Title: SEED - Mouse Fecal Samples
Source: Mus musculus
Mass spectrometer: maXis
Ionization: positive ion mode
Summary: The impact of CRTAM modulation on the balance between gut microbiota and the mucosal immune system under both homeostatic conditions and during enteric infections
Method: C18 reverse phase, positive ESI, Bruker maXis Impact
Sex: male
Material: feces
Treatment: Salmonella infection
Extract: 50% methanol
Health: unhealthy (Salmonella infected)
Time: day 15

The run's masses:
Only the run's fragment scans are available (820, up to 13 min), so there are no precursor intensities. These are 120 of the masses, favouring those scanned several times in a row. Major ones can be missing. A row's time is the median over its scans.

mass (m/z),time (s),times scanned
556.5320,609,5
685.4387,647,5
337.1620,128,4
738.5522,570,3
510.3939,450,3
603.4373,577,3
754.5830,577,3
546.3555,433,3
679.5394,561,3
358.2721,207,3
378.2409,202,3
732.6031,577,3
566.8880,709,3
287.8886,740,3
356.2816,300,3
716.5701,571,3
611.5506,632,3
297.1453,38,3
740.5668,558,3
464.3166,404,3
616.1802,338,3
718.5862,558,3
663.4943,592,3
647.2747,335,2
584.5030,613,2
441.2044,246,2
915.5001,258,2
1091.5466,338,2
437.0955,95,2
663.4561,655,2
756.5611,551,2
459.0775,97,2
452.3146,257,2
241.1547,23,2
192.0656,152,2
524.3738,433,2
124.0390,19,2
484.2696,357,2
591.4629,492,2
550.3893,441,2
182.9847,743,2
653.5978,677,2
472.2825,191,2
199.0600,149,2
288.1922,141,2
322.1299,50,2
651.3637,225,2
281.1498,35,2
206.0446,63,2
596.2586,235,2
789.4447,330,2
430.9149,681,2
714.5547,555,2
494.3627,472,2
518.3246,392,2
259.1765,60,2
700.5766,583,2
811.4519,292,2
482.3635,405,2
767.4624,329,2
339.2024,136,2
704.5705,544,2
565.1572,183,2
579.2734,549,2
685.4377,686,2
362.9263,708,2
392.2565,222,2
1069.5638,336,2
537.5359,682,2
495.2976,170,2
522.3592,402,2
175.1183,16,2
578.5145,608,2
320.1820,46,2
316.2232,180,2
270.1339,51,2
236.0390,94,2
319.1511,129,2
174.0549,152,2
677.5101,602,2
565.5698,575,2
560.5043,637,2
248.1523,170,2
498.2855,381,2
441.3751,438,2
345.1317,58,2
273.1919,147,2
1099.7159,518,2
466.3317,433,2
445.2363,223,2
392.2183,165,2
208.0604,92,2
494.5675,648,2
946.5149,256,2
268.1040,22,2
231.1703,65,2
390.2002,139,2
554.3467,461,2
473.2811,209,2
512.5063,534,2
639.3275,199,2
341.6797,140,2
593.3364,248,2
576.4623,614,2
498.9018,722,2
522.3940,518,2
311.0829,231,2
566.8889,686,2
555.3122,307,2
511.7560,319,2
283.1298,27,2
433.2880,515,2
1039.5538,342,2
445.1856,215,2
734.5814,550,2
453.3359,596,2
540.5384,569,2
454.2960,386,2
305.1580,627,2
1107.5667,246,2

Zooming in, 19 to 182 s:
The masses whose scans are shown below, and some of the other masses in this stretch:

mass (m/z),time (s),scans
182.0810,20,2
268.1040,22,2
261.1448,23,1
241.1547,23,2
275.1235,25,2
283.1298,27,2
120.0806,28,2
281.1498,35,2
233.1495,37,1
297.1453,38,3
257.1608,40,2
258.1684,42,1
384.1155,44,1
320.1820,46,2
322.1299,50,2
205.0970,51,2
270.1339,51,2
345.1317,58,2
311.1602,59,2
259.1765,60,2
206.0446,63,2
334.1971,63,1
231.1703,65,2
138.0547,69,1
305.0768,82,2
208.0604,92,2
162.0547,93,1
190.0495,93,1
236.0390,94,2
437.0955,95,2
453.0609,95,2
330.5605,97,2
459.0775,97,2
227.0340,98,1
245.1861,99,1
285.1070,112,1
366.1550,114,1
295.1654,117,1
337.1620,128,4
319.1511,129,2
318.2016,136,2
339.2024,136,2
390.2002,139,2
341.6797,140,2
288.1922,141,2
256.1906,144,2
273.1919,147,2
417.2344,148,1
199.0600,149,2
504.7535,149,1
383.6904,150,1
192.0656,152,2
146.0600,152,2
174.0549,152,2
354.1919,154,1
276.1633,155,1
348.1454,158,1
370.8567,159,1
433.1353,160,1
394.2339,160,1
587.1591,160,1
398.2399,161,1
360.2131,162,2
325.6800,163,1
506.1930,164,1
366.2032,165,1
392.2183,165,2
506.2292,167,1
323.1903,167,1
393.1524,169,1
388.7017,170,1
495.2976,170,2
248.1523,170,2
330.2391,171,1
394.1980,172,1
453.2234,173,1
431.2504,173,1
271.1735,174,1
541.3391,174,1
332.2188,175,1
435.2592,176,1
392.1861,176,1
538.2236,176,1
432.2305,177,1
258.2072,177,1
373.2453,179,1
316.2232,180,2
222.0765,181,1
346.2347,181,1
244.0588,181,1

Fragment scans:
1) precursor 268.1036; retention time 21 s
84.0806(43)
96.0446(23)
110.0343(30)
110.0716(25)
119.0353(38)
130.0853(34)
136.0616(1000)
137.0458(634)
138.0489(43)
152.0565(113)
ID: [M+H]+ of C10H13N5O4, probably Adenosine, Nc1ncnc2c1ncn2C1OC(CO)C(O)C1O.
Structure candidates for C10H13N5O4 [M+H]+, most likely first:
71% Adenosine, Nc1ncnc2c1ncn2C1OC(CO)C(O)C1O
29% other
Fragment ions:
m/z 152.0565 C5H6N5O+
m/z 137.0458 C5H5N4O+
m/z 136.0616 C5H6N5+ protonated adenine
m/z 84.0806 C5H10N+

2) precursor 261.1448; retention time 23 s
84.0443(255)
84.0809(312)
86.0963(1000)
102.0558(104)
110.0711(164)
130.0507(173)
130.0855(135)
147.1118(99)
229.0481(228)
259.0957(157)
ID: Likely formula C11H20N2O5 ([M+H]+, ion C11H21N2O5+). A better scan would help confirm this.
Fragment ions:
m/z 130.0507 C5H8NO3+
m/z 102.0558 C4H8NO2+
m/z 86.0963 C5H12N+
m/z 84.0809 C5H10N+
m/z 84.0443 C4H6NO+

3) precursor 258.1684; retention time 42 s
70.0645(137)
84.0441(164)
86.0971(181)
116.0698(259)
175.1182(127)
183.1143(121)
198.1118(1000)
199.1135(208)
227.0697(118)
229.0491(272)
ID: Small ions: 86.0971 C5H12N+, 84.0441 C4H6NO+. Often a marker: 86.0971 (leucine or isoleucine immonium), 84.0441 (glutamate or glutamine fragment); isomers are possible.

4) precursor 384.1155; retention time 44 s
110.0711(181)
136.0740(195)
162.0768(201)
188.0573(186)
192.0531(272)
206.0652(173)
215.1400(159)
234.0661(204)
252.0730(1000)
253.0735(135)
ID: [M+H]+ of C14H17N5O8; a weak lead is S-N6-succinyladenosine, O=C(O)CC(Nc1ncnc2c1ncn2C1OC(CO)C(O)C1O)C(=O)O or something close to it.
Structure candidates for C14H17N5O8 [M+H]+, most likely first:
47% S-N6-succinyladenosine, O=C(O)CC(Nc1ncnc2c1ncn2C1OC(CO)C(O)C1O)C(=O)O
53% other
Fragment ions:
m/z 252.0730 C9H10N5O4+
m/z 192.0531 C7H6N5O2+
m/z 188.0573 C8H6N5O+
m/z 162.0768 C6H12NO4+
m/z 110.0711 C5H8N3+

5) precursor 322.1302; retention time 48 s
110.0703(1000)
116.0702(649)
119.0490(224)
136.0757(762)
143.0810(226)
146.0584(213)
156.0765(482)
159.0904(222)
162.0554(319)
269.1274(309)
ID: Precursor loses C8H13NO5 to 119.0490.

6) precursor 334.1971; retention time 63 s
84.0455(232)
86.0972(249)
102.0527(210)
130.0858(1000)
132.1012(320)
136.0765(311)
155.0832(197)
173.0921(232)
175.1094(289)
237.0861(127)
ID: Small ions: 173.0921 C7H13N2O3+, 136.0765 C8H10NO+, 86.0972 C5H12N+. Often a marker: 136.0765 (tyrosine immonium), 86.0972 (leucine or isoleucine immonium); isomers are possible.

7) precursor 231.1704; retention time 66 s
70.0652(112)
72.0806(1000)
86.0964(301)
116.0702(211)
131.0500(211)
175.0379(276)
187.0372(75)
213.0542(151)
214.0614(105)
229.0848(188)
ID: Likely formula C11H22N2O3 ([M+H]+, ion C11H23N2O3+). Class: Carboxylic acids and derivatives. A better scan would help confirm this.
Structure candidates for C11H22N2O3 [M+H]+, most likely first:
7% Valylleucine, CC(C)CC(NC(=O)C(N)C(C)C)C(=O)O
3% ValylIsoleucine, CCC(C)C(NC(=O)C(N)C(C)C)C(=O)O
90% other
Fragment ions:
m/z 116.0702 C5H10NO2+
m/z 86.0964 C5H12N+
m/z 72.0806 C4H10N+
m/z 70.0652 C4H8N+

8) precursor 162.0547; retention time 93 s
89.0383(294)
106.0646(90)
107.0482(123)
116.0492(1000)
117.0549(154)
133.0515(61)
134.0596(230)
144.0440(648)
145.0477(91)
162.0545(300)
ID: Precursor loses H2O to 144.0440, CO to 134.0596, CH2O2 to 116.0492. Small ions: 133.0515 C6H5N4+, 116.0492 C8H6N+, 89.0383 C7H5+.

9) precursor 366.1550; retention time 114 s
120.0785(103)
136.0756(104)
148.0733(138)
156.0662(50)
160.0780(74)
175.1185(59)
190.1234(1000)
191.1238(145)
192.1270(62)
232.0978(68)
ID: Ion formula probably C18H24NO7+. A better scan would help confirm this.
Fragment ions:
m/z 232.0978 C13H14NO3+
m/z 190.1234 C12H16NO+
m/z 156.0662 C7H10NO3+
m/z 136.0756 C8H10NO+

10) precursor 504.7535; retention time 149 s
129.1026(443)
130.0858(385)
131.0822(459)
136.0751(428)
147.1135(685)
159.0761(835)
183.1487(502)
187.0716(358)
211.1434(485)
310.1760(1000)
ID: Small ions: 147.1135 C6H15N2O2+, 131.0822 C5H11N2O2+, 129.1026 C6H13N2O+.

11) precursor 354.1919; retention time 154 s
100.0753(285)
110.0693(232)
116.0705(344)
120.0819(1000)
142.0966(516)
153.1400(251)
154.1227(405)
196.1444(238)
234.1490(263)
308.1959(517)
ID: Small ions: 120.0819 C8H10N+, 116.0705 C5H10NO2+. Often a marker: 120.0819 (phenylalanine immonium); isomers are possible.

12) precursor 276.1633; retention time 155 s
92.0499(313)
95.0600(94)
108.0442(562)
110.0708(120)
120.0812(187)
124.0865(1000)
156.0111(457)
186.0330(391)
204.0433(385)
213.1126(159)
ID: No annotation.

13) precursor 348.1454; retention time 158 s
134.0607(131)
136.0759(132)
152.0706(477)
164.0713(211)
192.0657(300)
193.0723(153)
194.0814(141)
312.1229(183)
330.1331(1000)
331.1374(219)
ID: Likely formula C18H21NO6 ([M+H]+, ion C18H22NO6+).
Fragment ions:
m/z 312.1229 C18H18NO4+ (loss of 2 H2O)
m/z 194.0814 C10H12NO3+
m/z 193.0723 C7H13O6+
m/z 192.0657 C10H10NO3+
m/z 164.0713 C9H10NO2+
m/z 152.0706 C8H10NO2+
m/z 136.0759 C8H10NO+
m/z 134.0607 C8H8NO+

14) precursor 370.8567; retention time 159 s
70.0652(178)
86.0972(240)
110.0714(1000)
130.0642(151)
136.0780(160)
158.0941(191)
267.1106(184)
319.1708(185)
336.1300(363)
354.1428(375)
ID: Small ions: 110.0714 C5H8N3+, 86.0972 C5H12N+, 70.0652 C4H8N+. Often a marker: 110.0714 (histidine immonium), 86.0972 (leucine or isoleucine immonium), 70.0652 (proline immonium); isomers are possible.

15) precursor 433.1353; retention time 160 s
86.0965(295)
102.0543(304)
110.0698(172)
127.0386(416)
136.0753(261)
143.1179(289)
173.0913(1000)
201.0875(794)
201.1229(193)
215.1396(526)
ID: Small ions: 86.0965 C5H12N+. Often a marker: 86.0965 (leucine or isoleucine immonium); isomers are possible.

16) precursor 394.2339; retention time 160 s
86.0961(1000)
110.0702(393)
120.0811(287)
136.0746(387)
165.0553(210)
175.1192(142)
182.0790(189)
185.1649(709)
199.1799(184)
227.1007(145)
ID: Likely formula C20H31N3O5 ([M+H]+, ion C20H32N3O5+). A better scan would help confirm this.
Fragment ions:
m/z 185.1649 C10H21N2O+
m/z 165.0553 C9H9O3+
m/z 120.0811 C8H10N+
m/z 86.0961 C5H12N+

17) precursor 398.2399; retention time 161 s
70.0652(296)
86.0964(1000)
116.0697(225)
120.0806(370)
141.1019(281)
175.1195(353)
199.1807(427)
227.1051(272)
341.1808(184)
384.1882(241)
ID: Small ions: 120.0806 C8H10N+, 86.0964 C5H12N+, 70.0652 C4H8N+. Often a marker: 120.0806 (phenylalanine immonium), 86.0964 (leucine or isoleucine immonium), 70.0652 (proline immonium); isomers are possible.

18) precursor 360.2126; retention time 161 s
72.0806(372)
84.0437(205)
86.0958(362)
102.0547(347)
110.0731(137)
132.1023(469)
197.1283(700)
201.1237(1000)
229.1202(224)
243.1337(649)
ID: Likely formula C16H29N3O6 ([M+H]+, ion C16H30N3O6+).
Structure candidates for C16H29N3O6 [M+H]+, most likely first:
11% Val-Glu-Leu, CC(C)CC(NC(=O)C(CCC(=O)O)NC(=O)C(N)C(C)C)C(=O)O
6% Glu-Leu-Val, CC(C)CC(NC(=O)C(N)CCC(=O)O)C(=O)NC(C(=O)O)C(C)C
6% Val-Glu-Ile, CCC(C)C(NC(=O)C(CCC(=O)O)NC(=O)C(N)C(C)C)C(=O)O
4% Glu-Val-Leu, CC(C)CC(NC(=O)C(NC(=O)C(N)CCC(=O)O)C(C)C)C(=O)O
3% Glu-Ile-Val, CCC(C)C(NC(=O)C(N)CCC(=O)O)C(=O)NC(C(=O)O)C(C)C
70% other
Fragment ions:
m/z 243.1337 C11H19N2O4+
m/z 201.1237 C9H17N2O3+
m/z 197.1283 C10H17N2O2+
m/z 132.1023 C6H14NO2+
m/z 102.0547 C4H8NO2+
m/z 86.0958 C5H12N+
m/z 84.0437 C4H6NO+
m/z 72.0806 C4H10N+

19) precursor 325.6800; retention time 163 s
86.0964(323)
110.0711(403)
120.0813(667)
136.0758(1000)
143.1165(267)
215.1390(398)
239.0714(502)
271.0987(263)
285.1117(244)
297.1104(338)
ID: Small ions: 120.0813 C8H10N+, 110.0711 C5H8N3+, 86.0964 C5H12N+. Often a marker: 120.0813 (phenylalanine immonium), 110.0711 (histidine immonium), 86.0964 (leucine or isoleucine immonium); isomers are possible.

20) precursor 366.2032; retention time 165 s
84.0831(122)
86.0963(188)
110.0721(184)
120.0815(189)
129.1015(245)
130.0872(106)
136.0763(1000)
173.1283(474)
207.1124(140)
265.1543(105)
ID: Likely formula C18H27N3O5 ([M+H]+, ion C18H28N3O5+).
Fragment ions:
m/z 173.1283 C8H17N2O2+
m/z 136.0763 C8H10NO+
m/z 130.0872 C6H12NO2+
m/z 120.0815 C8H10N+
m/z 110.0721 C5H8N3+
m/z 86.0963 C5H12N+

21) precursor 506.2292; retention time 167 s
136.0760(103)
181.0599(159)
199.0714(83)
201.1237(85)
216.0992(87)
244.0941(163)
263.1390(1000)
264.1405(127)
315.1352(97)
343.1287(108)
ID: Not annotated.

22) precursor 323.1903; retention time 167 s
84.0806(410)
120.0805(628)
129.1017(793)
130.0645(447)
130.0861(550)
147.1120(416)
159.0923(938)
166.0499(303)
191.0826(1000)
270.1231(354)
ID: Small ions: 159.0923 C10H11N2+, 120.0805 C8H10N+, 84.0806 C5H10N+. Often a marker: 159.0923 (tryptophan immonium), 120.0805 (phenylalanine immonium), 84.0806 (lysine or pipecolate immonium); isomers are possible.

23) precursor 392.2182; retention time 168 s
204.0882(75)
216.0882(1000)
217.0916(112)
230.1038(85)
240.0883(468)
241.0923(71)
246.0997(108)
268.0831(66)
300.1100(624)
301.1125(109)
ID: Ion formula probably C20H30N3O5+. A better scan would help confirm this.
Fragment ions:
m/z 246.0997 C13H14N2O3+•
m/z 240.0883 C11H14NO5+
m/z 230.1038 C10H16NO5+
m/z 216.0882 C9H14NO5+
m/z 204.0882 C8H14NO5+

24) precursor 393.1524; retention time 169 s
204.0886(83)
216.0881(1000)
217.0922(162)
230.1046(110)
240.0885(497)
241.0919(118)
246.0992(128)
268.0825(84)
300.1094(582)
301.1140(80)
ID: [M+H]+ of C16H20N6O6; best candidate, uncertain: COC(=O)NC(C(=O)OC)C(O)Cc1c(C)nc2n(C)c3nc[nH]c3c(=O)n12. Class: Carboxylic acids and derivatives.
Structure candidates for C16H20N6O6 [M+H]+, most likely first:
64% COC(=O)NC(C(=O)OC)C(O)Cc1c(C)nc2n(C)c3nc[nH]c3c(=O)n12
3% COC(=O)NC(CC(O)c1c(C)nc2n(C)c3nc[nH]c3c(=O)n12)C(=O)OC (in silico)
33% other
Fragment ions:
m/z 300.1094 C14H14N5O3+ (loss of C2H7NO3)
m/z 268.0825 C12H14NO6+
m/z 230.1046 C11H12N5O+
m/z 204.0886 C9H10N5O+

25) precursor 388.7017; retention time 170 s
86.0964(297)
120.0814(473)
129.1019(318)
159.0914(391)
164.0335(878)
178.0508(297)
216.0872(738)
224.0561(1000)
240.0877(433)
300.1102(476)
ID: Small ions: 120.0814 C8H10N+, 86.0964 C5H12N+. Often a marker: 120.0814 (phenylalanine immonium), 86.0964 (leucine or isoleucine immonium); isomers are possible.

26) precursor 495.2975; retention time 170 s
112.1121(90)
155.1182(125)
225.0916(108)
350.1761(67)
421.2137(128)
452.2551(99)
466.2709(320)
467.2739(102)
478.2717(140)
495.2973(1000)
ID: Likely formula C28H38N4O4 ([M+H]+, ion C28H39N4O4+).
Structure candidates for C28H38N4O4 [M+H]+, most likely first:
17% O=C1CC2NCCCNCCCCN(CCCN1)C(=O)CCc1ccc(O)c(c1)Oc1ccc2cc1 (in silico)
83% other
Fragment ions:
m/z 495.2973 precursor
m/z 478.2717 C28H36N3O4+ (loss of NH3)
m/z 466.2709 C27H36N3O4+ (loss of CH3N)
m/z 452.2551 C26H34N3O4+ (loss of C2H5N)
m/z 421.2137 C25H29N2O4+ (loss of C3H10N2)
m/z 350.1761 C22H24NO3+
m/z 225.0916 C15H13O2+
m/z 155.1182 C8H15N2O+
m/z 112.1121 C7H14N+

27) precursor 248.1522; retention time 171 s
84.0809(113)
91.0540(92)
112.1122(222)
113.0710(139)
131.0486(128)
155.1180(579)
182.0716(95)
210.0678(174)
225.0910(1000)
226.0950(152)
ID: Small ions: 113.0710 C5H9N2O+, 112.1122 C7H14N+, 84.0809 C5H10N+.

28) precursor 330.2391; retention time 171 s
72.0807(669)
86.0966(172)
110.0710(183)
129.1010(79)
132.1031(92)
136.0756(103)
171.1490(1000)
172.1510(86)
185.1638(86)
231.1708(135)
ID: Ion formula probably C16H32N3O4+. A better scan would help confirm this.
Structure candidates for C16H31N3O4 [M+H]+, most likely first:
10% Val-Val-Ile, CCC(C)C(NC(=O)C(NC(=O)C(N)C(C)C)C(C)C)C(=O)O
3% Val-Val-Leu, CC(C)CC(NC(=O)C(NC(=O)C(N)C(C)C)C(C)C)C(=O)O
87% other
Fragment ions:
m/z 231.1708 C11H23N2O3+ (loss of C5H9NO)
m/z 171.1490 C9H19N2O+
m/z 136.0756 C8H10NO+
m/z 132.1031 C6H14NO2+
m/z 110.0710 C5H8N3+
m/z 86.0966 C5H12N+
m/z 72.0807 C4H10N+

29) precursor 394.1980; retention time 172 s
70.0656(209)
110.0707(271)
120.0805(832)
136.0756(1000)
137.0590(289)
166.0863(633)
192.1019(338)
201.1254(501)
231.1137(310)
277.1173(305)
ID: [M+H]+ of C19H27N3O6; probably Glu-Val-Phe, CC(C)C(NC(=O)C(N)CCC(=O)O)C(=O)NC(Cc1ccccc1)C(=O)O or a near isomer.
Structure candidates for C19H27N3O6 [M+H]+, most likely first:
6% Glu-Val-Phe, CC(C)C(NC(=O)C(N)CCC(=O)O)C(=O)NC(Cc1ccccc1)C(=O)O
4% Glu-Phe-Val, CC(C)C(NC(=O)C(Cc1ccccc1)NC(=O)C(N)CCC(=O)O)C(=O)O
90% other
Fragment ions:
m/z 231.1137 C13H15N2O2+
m/z 192.1019 C11H14NO2+
m/z 166.0863 C9H12NO2+
m/z 137.0590 C6H7N3O+•
m/z 136.0756 C8H10NO+
m/z 120.0805 C8H10N+
m/z 110.0707 C5H8N3+
m/z 70.0656 C4H8N+

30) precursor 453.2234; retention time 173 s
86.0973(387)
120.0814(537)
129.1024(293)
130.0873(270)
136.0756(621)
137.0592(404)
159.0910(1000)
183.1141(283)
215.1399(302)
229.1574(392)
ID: Small ions: 130.0873 C6H12NO2+, 120.0814 C8H10N+, 86.0973 C5H12N+. Often a marker: 120.0814 (phenylalanine immonium), 86.0973 (leucine or isoleucine immonium); isomers are possible.

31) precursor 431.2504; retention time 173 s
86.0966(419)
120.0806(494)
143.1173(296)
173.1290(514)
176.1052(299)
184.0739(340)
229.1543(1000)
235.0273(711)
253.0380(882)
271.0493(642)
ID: Small ions: 120.0806 C8H10N+, 86.0966 C5H12N+. Often a marker: 120.0806 (phenylalanine immonium); isomers are possible.

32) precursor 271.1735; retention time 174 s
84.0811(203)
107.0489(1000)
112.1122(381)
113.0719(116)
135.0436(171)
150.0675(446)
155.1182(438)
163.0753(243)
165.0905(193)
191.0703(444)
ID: Small ions: 112.1122 C7H14N+, 84.0811 C5H10N+. Often a marker: 84.0811 (lysine or pipecolate immonium); isomers are possible.

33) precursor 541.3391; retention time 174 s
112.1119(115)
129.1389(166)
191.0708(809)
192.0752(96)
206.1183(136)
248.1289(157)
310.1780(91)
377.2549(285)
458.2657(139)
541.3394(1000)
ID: Likely formula C30H44N4O5 ([M+H]+, ion C30H45N4O5+).
Fragment ions:
m/z 541.3394 precursor
m/z 458.2657 C25H36N3O5+ (loss of C5H9N)
m/z 377.2549 C20H33N4O3+
m/z 310.1780 C15H24N3O4+
m/z 248.1289 C14H18NO3+
m/z 206.1183 C12H16NO2+
m/z 191.0708 C11H11O3+
m/z 129.1389 C7H17N2+
m/z 112.1119 C7H14N+

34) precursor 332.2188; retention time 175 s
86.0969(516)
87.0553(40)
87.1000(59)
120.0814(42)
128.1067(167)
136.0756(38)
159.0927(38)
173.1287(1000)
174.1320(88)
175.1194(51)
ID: Likely formula C15H29N3O5 ([M+H]+, ion C15H30N3O5+). Class: Carboxylic acids and derivatives.
Structure candidates for C15H29N3O5 [M+H]+, most likely first:
16% Ser-Ile-Ile, CCC(C)C(NC(=O)C(NC(=O)C(N)CO)C(C)CC)C(=O)O
10% Ser-Ile-Leu, CCC(C)C(NC(=O)C(N)CO)C(=O)NC(CC(C)C)C(=O)O
4% Ser-Leu-Leu, CC(C)CC(NC(=O)C(CC(C)C)NC(=O)C(N)CO)C(=O)O
4% Ser-Leu-Ile, CCC(C)C(NC(=O)C(CC(C)C)NC(=O)C(N)CO)C(=O)O
66% other
Fragment ions:
m/z 173.1287 C8H17N2O2+
m/z 128.1067 C7H14NO+
m/z 120.0814 C8H10N+
m/z 86.0969 C5H12N+

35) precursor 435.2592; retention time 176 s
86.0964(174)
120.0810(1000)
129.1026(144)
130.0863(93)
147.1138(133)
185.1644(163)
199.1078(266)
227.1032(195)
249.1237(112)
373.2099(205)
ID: Small ions: 147.1138 C6H15N2O2+, 129.1026 C6H13N2O+, 120.0810 C8H10N+, 86.0964 C5H12N+. Often a marker: 120.0810 (phenylalanine immonium), 86.0964 (leucine or isoleucine immonium); isomers are possible.

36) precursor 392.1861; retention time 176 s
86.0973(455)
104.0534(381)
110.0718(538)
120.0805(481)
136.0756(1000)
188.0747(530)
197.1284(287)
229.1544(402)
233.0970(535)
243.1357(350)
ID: Likely formula C16H29N3O6S ([M+H]+, ion C16H30N3O6S+).
Fragment ions:
m/z 243.1357 C11H19N2O4+
m/z 233.0970 C9H17N2O3S+
m/z 197.1284 C10H17N2O2+
m/z 188.0747 C8H14NO2S+
m/z 136.0756 C8H10NO+
m/z 120.0805 C8H10N+
m/z 110.0718 C5H8N3+
m/z 104.0534 C4H10NS+
m/z 86.0973 C5H12N+

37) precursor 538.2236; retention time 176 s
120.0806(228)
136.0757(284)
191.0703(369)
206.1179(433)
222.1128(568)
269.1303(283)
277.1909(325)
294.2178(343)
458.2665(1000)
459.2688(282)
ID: Likely formula C25H35N3O8S ([M+H]+, ion C25H36N3O8S+).
Fragment ions:
m/z 458.2665 C25H36N3O5+ (loss of SO3)
m/z 294.2178 C16H28N3O2+
m/z 277.1909 C16H25N2O2+
m/z 222.1128 C12H16NO3+
m/z 206.1179 C12H16NO2+
m/z 191.0703 C11H11O3+
m/z 136.0757 C8H10NO+
m/z 120.0806 C8H10N+

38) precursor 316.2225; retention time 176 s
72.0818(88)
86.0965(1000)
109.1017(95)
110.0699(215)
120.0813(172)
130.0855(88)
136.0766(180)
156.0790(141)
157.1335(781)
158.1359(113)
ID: Small ions: 109.1017 C8H13+, 86.0965 C5H12N+. Often a marker: 86.0965 (leucine or isoleucine immonium); isomers are possible.

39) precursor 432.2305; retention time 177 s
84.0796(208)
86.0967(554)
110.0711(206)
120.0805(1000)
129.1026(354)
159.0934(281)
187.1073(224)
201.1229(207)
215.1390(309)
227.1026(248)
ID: Small ions: 129.1026 C6H13N2O+, 120.0805 C8H10N+, 110.0711 C5H8N3+, 86.0967 C5H12N+. Often a marker: 120.0805 (phenylalanine immonium), 110.0711 (histidine immonium), 86.0967 (leucine or isoleucine immonium); isomers are possible.

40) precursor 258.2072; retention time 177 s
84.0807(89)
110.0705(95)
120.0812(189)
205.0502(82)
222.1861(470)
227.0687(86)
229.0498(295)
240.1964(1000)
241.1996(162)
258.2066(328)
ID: Likely formula C14H27NO3 ([M+H]+, ion C14H28NO3+).
Fragment ions:
m/z 258.2066 precursor
m/z 240.1964 C14H26NO2+ (loss of H2O)
m/z 222.1861 C14H24NO+ (loss of 2 H2O)
m/z 120.0812 C8H10N+
m/z 84.0807 C5H10N+

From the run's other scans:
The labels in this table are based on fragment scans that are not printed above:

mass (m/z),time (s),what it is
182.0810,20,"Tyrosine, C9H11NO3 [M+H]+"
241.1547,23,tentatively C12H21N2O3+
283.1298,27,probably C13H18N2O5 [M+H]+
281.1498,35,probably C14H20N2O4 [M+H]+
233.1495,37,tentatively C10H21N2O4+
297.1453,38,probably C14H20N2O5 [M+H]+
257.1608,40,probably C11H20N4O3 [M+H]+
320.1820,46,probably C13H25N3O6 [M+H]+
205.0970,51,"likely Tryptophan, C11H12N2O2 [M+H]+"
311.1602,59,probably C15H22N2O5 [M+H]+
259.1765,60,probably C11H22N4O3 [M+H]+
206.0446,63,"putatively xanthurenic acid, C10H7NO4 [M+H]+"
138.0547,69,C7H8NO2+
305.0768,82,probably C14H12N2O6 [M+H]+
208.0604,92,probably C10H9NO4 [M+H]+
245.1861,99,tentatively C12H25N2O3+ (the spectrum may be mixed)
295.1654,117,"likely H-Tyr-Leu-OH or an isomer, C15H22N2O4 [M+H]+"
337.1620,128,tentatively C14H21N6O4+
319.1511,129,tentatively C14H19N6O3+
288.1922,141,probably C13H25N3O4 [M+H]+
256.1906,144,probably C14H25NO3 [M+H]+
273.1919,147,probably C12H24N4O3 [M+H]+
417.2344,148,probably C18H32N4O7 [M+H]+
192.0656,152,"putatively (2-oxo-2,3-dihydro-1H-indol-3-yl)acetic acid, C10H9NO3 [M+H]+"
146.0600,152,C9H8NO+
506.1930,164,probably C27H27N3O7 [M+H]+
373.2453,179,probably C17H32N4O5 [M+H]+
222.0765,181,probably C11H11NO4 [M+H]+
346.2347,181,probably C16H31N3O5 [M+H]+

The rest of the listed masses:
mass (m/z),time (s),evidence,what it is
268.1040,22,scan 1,"likely Adenosine, C10H13N5O4 [M+H]+"
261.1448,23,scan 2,probably C11H20N2O5 [M+H]+
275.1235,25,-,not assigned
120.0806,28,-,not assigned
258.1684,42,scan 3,not assigned
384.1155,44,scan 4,"tentatively S-N6-succinyladenosine or an isomer, C14H17N5O8 [M+H]+"
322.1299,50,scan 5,not assigned
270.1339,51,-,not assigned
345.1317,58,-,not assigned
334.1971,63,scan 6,not assigned
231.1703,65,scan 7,probably C11H22N2O3 [M+H]+
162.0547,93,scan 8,not assigned
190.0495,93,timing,probably [M+H-H2O]+ of the molecule that gives 208.0604 (C10H9NO4)
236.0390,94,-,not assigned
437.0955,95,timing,probably [2M+Na]+ of the molecule that gives 208.0604 (C10H9NO4)
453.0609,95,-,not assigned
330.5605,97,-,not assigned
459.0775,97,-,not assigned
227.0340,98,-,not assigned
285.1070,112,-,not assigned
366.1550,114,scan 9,tentatively C18H24NO7+
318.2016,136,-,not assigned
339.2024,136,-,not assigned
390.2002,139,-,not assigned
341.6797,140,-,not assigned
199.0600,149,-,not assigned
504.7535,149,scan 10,not assigned
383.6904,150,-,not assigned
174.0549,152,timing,"probably [M+H-H2O]+ of the molecule that gives 192.0656 (putatively (2-oxo-2,3-dihydro-1H-indol-3-yl)acetic acid)"
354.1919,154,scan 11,not assigned
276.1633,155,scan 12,not assigned
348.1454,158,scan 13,probably C18H21NO6 [M+H]+
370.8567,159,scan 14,not assigned
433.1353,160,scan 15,not assigned
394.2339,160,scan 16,probably C20H31N3O5 [M+H]+
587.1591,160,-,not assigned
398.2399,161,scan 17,not assigned
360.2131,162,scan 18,probably C16H29N3O6 [M+H]+
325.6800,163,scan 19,not assigned
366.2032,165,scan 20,probably C18H27N3O5 [M+H]+
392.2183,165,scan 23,tentatively C20H30N3O5+
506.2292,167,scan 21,not assigned
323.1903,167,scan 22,not assigned
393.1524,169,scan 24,"tentatively COC(=O)NC(C(=O)OC)C(O)Cc1c(C)nc2n(C)c3nc[nH]c3c(=O)n12, C16H20N6O6 [M+H]+"
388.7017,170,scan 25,not assigned
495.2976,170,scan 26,probably C28H38N4O4 [M+H]+
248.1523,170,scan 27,not assigned
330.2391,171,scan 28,tentatively C16H32N3O4+
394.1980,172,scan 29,"likely Glu-Val-Phe or an isomer, C19H27N3O6 [M+H]+"
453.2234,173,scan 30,not assigned
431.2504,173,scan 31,not assigned
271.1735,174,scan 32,not assigned
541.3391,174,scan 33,probably C30H44N4O5 [M+H]+
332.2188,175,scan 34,probably C15H29N3O5 [M+H]+
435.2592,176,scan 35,not assigned
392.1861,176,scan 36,probably C16H29N3O6S [M+H]+
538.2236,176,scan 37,probably C25H35N3O8S [M+H]+
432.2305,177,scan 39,not assigned
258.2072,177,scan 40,probably C14H27NO3 [M+H]+
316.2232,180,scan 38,not assigned
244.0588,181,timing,probably [M+Na]+ of the molecule that gives 222.0765 (C11H11NO4)

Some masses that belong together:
- At 92 s, 3 masses probably come from one molecule, C10H9NO4: 208.0604 [M+H]+, 190.0495 [M+H-H2O]+ and 437.0955 [2M+Na]+.
- At 152 s, 2 masses probably come from one molecule, putatively (2-oxo-2,3-dihydro-1H-indol-3-yl)acetic acid (C10H9NO3): 192.0656 [M+H]+ and 174.0549 [M+H-H2O]+.
- At 181 s, 2 masses probably come from one molecule, C11H11NO4: 222.0765 [M+H]+ and 244.0588 [M+Na]+.